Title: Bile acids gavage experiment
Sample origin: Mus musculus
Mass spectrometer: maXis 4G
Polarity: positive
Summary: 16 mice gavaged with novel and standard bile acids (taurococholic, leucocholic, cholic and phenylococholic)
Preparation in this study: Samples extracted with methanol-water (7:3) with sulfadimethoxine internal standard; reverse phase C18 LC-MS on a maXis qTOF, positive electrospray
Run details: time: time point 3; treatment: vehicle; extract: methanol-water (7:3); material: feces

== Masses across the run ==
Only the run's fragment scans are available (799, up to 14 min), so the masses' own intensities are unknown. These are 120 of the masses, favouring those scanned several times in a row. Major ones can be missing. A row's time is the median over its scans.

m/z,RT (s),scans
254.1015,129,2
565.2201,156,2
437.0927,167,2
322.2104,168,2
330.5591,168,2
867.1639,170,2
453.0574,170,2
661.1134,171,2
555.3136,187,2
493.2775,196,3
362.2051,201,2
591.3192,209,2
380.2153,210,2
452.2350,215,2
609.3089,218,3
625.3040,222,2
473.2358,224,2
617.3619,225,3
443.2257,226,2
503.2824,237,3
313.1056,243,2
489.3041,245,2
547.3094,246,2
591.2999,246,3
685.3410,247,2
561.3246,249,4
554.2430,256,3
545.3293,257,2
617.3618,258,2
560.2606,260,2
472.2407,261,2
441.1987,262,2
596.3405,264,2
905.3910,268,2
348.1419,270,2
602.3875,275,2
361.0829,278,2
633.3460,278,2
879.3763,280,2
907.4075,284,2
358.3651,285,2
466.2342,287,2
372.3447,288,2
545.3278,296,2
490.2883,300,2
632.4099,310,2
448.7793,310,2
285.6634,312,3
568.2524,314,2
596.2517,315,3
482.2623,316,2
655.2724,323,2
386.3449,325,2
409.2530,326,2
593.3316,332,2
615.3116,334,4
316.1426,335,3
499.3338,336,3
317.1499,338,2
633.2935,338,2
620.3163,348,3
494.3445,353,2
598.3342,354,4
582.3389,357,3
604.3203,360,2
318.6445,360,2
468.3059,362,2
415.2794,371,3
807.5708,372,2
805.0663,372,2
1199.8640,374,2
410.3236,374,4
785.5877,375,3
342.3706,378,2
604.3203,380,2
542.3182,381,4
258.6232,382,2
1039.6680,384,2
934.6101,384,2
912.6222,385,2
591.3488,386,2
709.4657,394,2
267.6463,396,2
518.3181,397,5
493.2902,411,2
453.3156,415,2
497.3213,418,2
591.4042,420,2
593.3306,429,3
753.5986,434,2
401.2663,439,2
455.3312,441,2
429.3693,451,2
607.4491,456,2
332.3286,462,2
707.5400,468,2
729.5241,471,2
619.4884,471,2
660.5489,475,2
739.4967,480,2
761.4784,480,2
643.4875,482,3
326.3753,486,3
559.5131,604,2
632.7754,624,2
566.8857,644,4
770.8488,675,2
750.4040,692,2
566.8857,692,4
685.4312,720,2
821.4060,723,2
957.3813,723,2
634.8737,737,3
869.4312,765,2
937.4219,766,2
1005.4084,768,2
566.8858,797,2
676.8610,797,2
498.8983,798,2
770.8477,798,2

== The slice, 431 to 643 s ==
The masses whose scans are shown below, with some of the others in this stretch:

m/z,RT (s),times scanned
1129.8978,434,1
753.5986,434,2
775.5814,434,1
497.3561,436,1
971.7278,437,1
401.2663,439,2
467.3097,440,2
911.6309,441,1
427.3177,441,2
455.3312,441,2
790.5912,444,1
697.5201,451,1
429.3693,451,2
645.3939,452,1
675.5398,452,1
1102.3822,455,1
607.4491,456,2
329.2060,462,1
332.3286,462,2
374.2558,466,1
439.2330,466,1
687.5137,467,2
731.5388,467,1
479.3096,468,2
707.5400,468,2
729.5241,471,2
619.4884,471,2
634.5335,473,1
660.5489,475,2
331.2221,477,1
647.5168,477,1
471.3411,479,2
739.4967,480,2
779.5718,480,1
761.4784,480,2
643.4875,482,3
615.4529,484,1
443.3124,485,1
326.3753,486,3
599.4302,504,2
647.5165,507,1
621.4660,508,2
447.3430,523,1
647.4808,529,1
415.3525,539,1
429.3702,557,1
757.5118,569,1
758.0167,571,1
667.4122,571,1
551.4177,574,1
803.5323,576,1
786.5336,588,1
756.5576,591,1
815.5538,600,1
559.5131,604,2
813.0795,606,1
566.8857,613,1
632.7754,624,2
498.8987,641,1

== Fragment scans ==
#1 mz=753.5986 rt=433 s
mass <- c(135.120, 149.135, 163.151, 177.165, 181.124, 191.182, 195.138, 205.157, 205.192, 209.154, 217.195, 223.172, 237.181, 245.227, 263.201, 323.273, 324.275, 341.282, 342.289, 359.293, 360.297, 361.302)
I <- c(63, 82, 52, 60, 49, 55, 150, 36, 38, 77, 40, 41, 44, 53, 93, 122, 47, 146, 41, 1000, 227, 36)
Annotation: The ion is C48H81O6+. A better scan would help confirm this.

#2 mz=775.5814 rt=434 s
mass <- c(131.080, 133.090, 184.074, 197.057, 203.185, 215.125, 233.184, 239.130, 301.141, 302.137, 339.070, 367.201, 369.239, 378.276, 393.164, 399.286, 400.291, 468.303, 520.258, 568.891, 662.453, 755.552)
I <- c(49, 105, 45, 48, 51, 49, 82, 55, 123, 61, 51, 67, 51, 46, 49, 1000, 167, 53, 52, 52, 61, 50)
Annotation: The ion is C48H80NaO6+. A better scan would help confirm this.

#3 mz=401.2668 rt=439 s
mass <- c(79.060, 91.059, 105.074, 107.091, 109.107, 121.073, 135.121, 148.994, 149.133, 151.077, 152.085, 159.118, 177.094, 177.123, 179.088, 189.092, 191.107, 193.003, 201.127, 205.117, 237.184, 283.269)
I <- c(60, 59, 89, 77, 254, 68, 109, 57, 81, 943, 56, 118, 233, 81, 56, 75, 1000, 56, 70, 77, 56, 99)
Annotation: Ion C25H37O4+, likely [M+H]+ of C25H36O4; structure open.
Possible structures for C25H36O4 [M+H]+ (probability):
11'-carboxy-gamma-tocotrienol, CC(=CCCC1(C)CCc2cc(O)c(C)c(C)c2O1)CCC=C(C)CCC(=O)O 0.38
CCOC(=O)C(=CCCC(C)=CCc1cc(OC)ccc1OC)CCC=C(C)C 0.06
other 0.56
Assigned peaks:
149.133 C11H17+
151.077 C9H11O2+
159.118 C12H15+
179.088 C14H11+
189.092 C12H13O2+
191.107 C12H15O2+

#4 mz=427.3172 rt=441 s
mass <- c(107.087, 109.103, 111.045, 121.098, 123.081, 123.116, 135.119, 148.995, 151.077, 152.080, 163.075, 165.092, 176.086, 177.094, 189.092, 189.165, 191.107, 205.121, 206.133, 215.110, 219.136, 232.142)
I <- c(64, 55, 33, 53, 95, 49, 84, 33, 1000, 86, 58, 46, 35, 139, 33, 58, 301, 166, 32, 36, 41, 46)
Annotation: Ion formula probably C28H43O3+. A better scan would help confirm this.
Possible structures for C28H42O3 [M+H]+ (probability):
13'-Hydroxy-gamma-tocotrienol, CC(=CCCC(C)=CCCC(C)=CCCC1(C)CCc2cc(O)c(C)c(C)c2O1)CO 0.12
Flabellinol, COc1c(C)cc(O)c2c1CC1C2(C)CCC2C1(C)CCC1C(C)(C)C(O)CCC12C 0.03
other 0.85
Assigned peaks:
109.103 C8H13+
123.081 C8H11O+
151.077 C9H11O2+
165.092 C10H13O2+
189.165 C14H21+
191.107 C12H15O2+

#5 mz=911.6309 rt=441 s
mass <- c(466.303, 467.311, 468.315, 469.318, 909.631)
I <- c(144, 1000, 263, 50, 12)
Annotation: Ion formula probably C56H88NaO8+. This ion alone may not settle the call.

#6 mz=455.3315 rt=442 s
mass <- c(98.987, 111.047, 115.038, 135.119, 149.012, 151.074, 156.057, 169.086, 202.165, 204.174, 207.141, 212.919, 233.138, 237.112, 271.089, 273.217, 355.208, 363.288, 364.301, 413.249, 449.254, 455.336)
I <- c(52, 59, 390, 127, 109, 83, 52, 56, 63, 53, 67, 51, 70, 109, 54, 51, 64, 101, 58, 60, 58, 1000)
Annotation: The ion is C24H48NaO6+. A better scan would help confirm this.

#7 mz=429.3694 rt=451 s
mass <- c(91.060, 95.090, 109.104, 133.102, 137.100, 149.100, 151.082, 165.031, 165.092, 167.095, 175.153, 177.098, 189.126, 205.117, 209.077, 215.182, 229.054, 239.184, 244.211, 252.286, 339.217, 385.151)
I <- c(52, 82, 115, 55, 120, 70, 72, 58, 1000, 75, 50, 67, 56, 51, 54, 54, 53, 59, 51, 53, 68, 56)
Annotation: The ion is C29H49O2+.
Assigned peaks:
133.102 C10H13+
165.092 C10H13O2+
215.182 C16H23+

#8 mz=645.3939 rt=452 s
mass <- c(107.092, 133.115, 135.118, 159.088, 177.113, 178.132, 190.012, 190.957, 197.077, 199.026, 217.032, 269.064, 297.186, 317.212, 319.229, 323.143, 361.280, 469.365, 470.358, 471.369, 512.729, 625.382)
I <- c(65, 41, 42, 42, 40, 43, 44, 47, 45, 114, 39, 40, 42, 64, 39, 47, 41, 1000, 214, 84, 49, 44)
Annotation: Ion C35H58NaO9+, likely [M+Na]+ of C35H58O9; structure open. A better scan would help confirm this.
Assigned peaks:
135.118 C10H15+
199.026 C8H7O6+
297.186 C20H25O2+
469.365 C29H50NaO3+ loss of C6H8O6

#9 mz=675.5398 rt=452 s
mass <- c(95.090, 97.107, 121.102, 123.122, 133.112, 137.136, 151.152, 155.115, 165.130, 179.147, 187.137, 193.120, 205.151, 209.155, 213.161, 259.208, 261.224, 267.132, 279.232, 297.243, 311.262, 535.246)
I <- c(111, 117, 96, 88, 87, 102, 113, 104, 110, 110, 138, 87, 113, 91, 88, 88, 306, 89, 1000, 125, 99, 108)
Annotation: Likely the lipid SM 32:1;O2 (C37H75N2O6P, [M+H]+). A better scan would help confirm this.
Assigned peaks:
121.102 C9H13+
209.155 C13H21O2+
213.161 C11H21N2O2+
259.208 C18H27O+
261.224 C18H29O+
279.232 C18H31O2+
297.243 C18H33O3+

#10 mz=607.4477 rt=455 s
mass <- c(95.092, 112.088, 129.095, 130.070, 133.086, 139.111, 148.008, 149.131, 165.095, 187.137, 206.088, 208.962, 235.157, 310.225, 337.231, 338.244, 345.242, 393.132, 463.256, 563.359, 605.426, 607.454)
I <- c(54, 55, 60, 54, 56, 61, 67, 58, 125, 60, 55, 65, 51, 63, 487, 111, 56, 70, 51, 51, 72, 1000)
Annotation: Ion formula probably C34H64NaO7+. A better scan would help confirm this.

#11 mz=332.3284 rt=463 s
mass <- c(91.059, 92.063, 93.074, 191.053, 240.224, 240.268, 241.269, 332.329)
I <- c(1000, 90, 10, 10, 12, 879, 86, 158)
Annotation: The ion is C23H42N+. A better scan would help confirm this.

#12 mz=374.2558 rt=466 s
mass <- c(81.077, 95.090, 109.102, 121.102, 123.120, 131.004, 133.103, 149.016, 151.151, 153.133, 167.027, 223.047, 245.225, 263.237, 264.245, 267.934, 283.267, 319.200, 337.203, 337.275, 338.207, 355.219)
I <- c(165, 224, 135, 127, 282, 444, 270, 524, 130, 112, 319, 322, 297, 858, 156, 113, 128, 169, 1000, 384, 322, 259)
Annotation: By mass alone: 121.102 C9H13+, 109.102 C8H13+.

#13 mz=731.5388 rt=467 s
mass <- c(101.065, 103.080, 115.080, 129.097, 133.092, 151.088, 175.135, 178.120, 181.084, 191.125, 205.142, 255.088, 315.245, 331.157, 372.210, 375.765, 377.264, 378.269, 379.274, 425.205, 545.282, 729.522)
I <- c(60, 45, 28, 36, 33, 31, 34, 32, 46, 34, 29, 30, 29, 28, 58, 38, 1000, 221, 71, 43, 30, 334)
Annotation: The ion is C42H76NaO8+. A better scan would help confirm this.

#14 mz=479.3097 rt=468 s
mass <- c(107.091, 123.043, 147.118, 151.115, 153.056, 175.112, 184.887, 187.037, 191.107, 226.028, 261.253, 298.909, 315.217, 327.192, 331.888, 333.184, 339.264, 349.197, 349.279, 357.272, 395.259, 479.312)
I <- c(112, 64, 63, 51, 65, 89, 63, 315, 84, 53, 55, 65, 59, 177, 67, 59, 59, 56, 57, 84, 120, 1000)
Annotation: By mass alone: 153.056 C8H9O3+, 147.118 C11H15+.

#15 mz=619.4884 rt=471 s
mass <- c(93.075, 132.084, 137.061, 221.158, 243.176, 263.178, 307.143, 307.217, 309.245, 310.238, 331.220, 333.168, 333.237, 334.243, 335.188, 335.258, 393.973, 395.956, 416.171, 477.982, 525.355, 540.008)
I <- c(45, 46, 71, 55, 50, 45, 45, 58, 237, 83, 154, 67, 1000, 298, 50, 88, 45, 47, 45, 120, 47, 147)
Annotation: Ion formula probably C36H68NaO6+. A better scan would help confirm this.

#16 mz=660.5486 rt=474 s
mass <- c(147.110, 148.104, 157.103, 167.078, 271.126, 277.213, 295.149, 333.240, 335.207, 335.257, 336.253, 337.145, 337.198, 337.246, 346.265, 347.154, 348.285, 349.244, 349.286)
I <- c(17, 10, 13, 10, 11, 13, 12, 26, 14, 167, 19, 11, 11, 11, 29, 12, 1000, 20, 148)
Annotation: Ion formula probably C41H74NO5+.
Assigned peaks:
348.285 C26H36+•

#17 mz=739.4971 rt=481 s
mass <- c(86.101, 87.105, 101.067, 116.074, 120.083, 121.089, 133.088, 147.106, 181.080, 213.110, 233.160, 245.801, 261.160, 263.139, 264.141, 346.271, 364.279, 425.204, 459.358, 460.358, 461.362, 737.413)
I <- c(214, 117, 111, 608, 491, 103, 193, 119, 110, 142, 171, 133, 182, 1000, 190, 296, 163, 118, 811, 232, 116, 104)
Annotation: Ion C42H67N4O7+, likely [M+H]+ of C42H66N4O7; structure open. Class: Carboxylic acids and derivatives. A better scan would help confirm this.
Assigned peaks:
147.106 C10H13N+•
213.110 C6H17N2O6+
261.160 C15H21N2O2+
346.271 C17H36N3O4+
425.204 C19H29N4O7+

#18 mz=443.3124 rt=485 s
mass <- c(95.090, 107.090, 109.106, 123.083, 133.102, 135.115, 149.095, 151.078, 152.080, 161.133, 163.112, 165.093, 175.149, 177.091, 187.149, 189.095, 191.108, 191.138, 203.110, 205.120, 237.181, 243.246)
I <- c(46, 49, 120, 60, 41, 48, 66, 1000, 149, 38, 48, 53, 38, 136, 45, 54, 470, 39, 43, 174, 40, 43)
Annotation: Ion formula probably C28H43O4+. A better scan would help confirm this. Some main peaks are unassigned, so the spectrum may be mixed.

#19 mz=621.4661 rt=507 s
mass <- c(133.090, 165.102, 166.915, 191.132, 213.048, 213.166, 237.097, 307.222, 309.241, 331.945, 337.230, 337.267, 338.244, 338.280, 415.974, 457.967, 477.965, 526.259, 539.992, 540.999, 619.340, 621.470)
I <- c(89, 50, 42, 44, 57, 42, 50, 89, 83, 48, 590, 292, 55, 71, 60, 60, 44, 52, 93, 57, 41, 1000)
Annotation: Ion formula probably C35H66NaO7+. A better scan would help confirm this.

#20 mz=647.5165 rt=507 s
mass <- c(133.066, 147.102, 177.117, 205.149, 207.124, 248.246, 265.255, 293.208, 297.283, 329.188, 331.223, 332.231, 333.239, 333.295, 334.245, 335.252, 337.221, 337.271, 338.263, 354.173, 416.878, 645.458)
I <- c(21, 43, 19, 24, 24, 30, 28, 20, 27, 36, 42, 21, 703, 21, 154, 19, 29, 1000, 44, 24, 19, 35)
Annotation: Ion formula probably C38H72NaO6+. A better scan would help confirm this.

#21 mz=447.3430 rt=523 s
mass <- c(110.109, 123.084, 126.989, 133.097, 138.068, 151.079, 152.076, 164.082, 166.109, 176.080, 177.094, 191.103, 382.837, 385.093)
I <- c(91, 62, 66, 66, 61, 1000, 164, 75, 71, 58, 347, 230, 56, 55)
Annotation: Ion formula probably C28H47O4+. A better scan would help confirm this. Some main peaks are unassigned, so the spectrum may be mixed.

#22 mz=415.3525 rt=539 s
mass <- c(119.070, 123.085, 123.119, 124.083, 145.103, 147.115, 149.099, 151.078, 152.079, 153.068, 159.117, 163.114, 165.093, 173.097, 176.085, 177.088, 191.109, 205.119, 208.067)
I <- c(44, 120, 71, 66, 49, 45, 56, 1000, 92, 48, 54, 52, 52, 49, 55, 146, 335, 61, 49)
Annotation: Ion formula probably C28H47O2+. A better scan would help confirm this. Some main peaks are unassigned, so the spectrum may be mixed.

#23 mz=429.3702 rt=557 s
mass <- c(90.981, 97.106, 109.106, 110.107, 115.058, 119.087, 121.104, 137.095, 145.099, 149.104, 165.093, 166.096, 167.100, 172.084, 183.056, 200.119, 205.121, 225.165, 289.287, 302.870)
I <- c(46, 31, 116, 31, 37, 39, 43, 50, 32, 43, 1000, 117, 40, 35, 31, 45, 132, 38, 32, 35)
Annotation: Ion C29H49O2+, likely [M+H]+ of C29H48O2; structure open. A better scan would help confirm this.
Possible structures (probability):
Cc1c(C)c2c(c(C)c1O)CCC(C)(C=CCC(C)CCCC(C)CCCC(C)C)O2 as [M+H]+ 0.11
Cc1c(C)c2c(c(C)c1O)CCC(C)(CCCC(C)CCCC(C)CCCC(C)(C)O)O2 as [M+H-H2O]+ 0.06
13-hydroxy-alpha-tocopherol, Cc1c(C)c2c(c(C)c1O)CCC(C)(CCCC(C)CCCC(C)CCCC(C)CO)O2 as [M+H-H2O]+ 0.03
other 0.80
Assigned peaks:
165.093 C10H13O2+

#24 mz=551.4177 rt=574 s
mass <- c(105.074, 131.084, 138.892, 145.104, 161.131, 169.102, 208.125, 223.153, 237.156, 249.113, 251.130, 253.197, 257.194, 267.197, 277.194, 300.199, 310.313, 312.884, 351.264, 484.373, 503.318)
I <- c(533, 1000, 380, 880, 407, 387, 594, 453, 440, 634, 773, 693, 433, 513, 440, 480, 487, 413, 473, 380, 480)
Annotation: Ion formula probably C40H55O+. A better scan would help confirm this.

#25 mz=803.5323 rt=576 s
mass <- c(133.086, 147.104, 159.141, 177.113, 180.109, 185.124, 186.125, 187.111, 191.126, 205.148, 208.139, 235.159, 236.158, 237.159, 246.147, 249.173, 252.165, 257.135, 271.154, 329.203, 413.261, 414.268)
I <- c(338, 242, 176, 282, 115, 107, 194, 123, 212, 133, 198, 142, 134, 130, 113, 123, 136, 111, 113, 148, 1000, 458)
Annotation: Ion formula probably C48H76NaO8+. A better scan would help confirm this. Some main peaks are unassigned, so the spectrum may be mixed.

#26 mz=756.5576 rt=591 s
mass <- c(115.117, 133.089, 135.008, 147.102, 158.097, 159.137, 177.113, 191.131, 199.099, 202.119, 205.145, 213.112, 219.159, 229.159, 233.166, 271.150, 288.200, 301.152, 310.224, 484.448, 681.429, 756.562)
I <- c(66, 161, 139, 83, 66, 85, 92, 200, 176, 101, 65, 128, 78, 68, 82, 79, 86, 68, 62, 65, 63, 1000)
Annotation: Tentatively the lipid HexCer 34:0;O4 (C40H79NO10, [M+Na]+). This ion alone may not settle the call.
Assigned peaks:
147.102 C7H15O3+
158.097 C11H12N+
191.131 C12H17NO+•
199.099 C13H13NO+•
205.145 C10H21O4+
213.112 C9H18NaO4+
219.159 C11H23O4+
271.150 C21H19+
301.152 C11H25O9+
310.224 C14H32NO6+
756.562 precursor

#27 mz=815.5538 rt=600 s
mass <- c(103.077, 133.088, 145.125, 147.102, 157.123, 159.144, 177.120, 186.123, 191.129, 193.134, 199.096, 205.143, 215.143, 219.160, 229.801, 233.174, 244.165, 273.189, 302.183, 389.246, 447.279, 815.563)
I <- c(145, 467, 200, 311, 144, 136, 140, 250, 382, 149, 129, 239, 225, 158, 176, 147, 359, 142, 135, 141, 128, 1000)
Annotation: Ion formula probably C46H81NaO8P+. This ion alone may not settle the call.

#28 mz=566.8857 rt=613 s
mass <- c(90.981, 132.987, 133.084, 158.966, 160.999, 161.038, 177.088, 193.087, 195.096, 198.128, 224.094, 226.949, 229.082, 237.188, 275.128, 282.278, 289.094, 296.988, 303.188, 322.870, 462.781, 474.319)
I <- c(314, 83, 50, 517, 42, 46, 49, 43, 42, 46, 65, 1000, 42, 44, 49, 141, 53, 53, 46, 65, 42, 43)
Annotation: Likely salt cluster ion.

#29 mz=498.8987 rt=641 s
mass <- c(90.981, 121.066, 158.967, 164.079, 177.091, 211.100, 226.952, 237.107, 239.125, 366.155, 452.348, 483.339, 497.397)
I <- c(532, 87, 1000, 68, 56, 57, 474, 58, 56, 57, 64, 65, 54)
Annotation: Likely salt cluster ion.

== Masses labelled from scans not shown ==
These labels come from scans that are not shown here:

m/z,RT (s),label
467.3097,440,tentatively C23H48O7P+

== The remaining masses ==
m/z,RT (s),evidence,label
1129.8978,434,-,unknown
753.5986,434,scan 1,probably C48H81O6+
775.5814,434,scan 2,probably C48H80NaO6+
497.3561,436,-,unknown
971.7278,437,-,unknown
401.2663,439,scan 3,probably C25H36O4 [M+H]+
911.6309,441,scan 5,tentatively C56H88NaO8+
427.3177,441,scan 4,tentatively C28H43O3+
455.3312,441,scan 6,probably C24H48NaO6+
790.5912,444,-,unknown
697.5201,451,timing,probably [M+Na]+ of the molecule that gives 675.5398 (likely SM 32:1;O2)
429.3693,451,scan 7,C29H49O2+
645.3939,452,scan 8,probably C35H58O9 [M+Na]+
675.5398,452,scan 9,"likely SM 32:1;O2, C37H75N2O6P [M+H]+"
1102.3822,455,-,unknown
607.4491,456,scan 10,tentatively C34H64NaO7+
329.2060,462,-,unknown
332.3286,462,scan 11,probably C23H42N+
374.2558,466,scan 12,unknown
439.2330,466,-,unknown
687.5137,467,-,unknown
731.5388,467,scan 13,probably C42H76NaO8+
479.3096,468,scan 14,unknown
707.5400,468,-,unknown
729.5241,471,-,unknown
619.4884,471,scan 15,tentatively C36H68NaO6+
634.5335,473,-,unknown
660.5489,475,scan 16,tentatively C41H74NO5+
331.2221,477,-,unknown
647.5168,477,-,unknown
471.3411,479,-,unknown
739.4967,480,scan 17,probably C42H66N4O7 [M+H]+
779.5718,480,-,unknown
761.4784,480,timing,probably [M+Na]+ of the molecule that gives 739.4967 (C42H66N4O7)
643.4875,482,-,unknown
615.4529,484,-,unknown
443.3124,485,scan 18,tentatively C28H43O4+ (the spectrum may be mixed)
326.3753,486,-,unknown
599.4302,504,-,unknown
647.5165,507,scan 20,tentatively C38H72NaO6+
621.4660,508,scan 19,tentatively C35H66NaO7+
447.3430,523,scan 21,tentatively C28H47O4+ (the spectrum may be mixed)
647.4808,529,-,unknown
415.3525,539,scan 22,tentatively C28H47O2+ (the spectrum may be mixed)
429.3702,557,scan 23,probably C29H48O2 [M+H]+
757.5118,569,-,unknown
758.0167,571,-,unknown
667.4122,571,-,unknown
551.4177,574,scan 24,tentatively C40H55O+
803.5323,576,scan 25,tentatively C48H76NaO8+ (the spectrum may be mixed)
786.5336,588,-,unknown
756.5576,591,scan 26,"tentatively HexCer 34:0;O4, C40H79NO10 [M+Na]+"
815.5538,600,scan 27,tentatively C46H81NaO8P+
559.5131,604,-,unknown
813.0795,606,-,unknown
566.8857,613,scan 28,probably a salt cluster ion
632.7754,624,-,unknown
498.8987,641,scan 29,probably a salt cluster ion

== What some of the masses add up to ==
- At 452 s, 2 masses probably come from one molecule, likely SM 32:1;O2 (C37H75N2O6P): 675.5398 [M+H]+ and 697.5201 [M+Na]+.
- At 480 s, 2 masses probably come from one molecule, C42H66N4O7: 739.4967 [M+H]+ and 761.4784 [M+Na]+.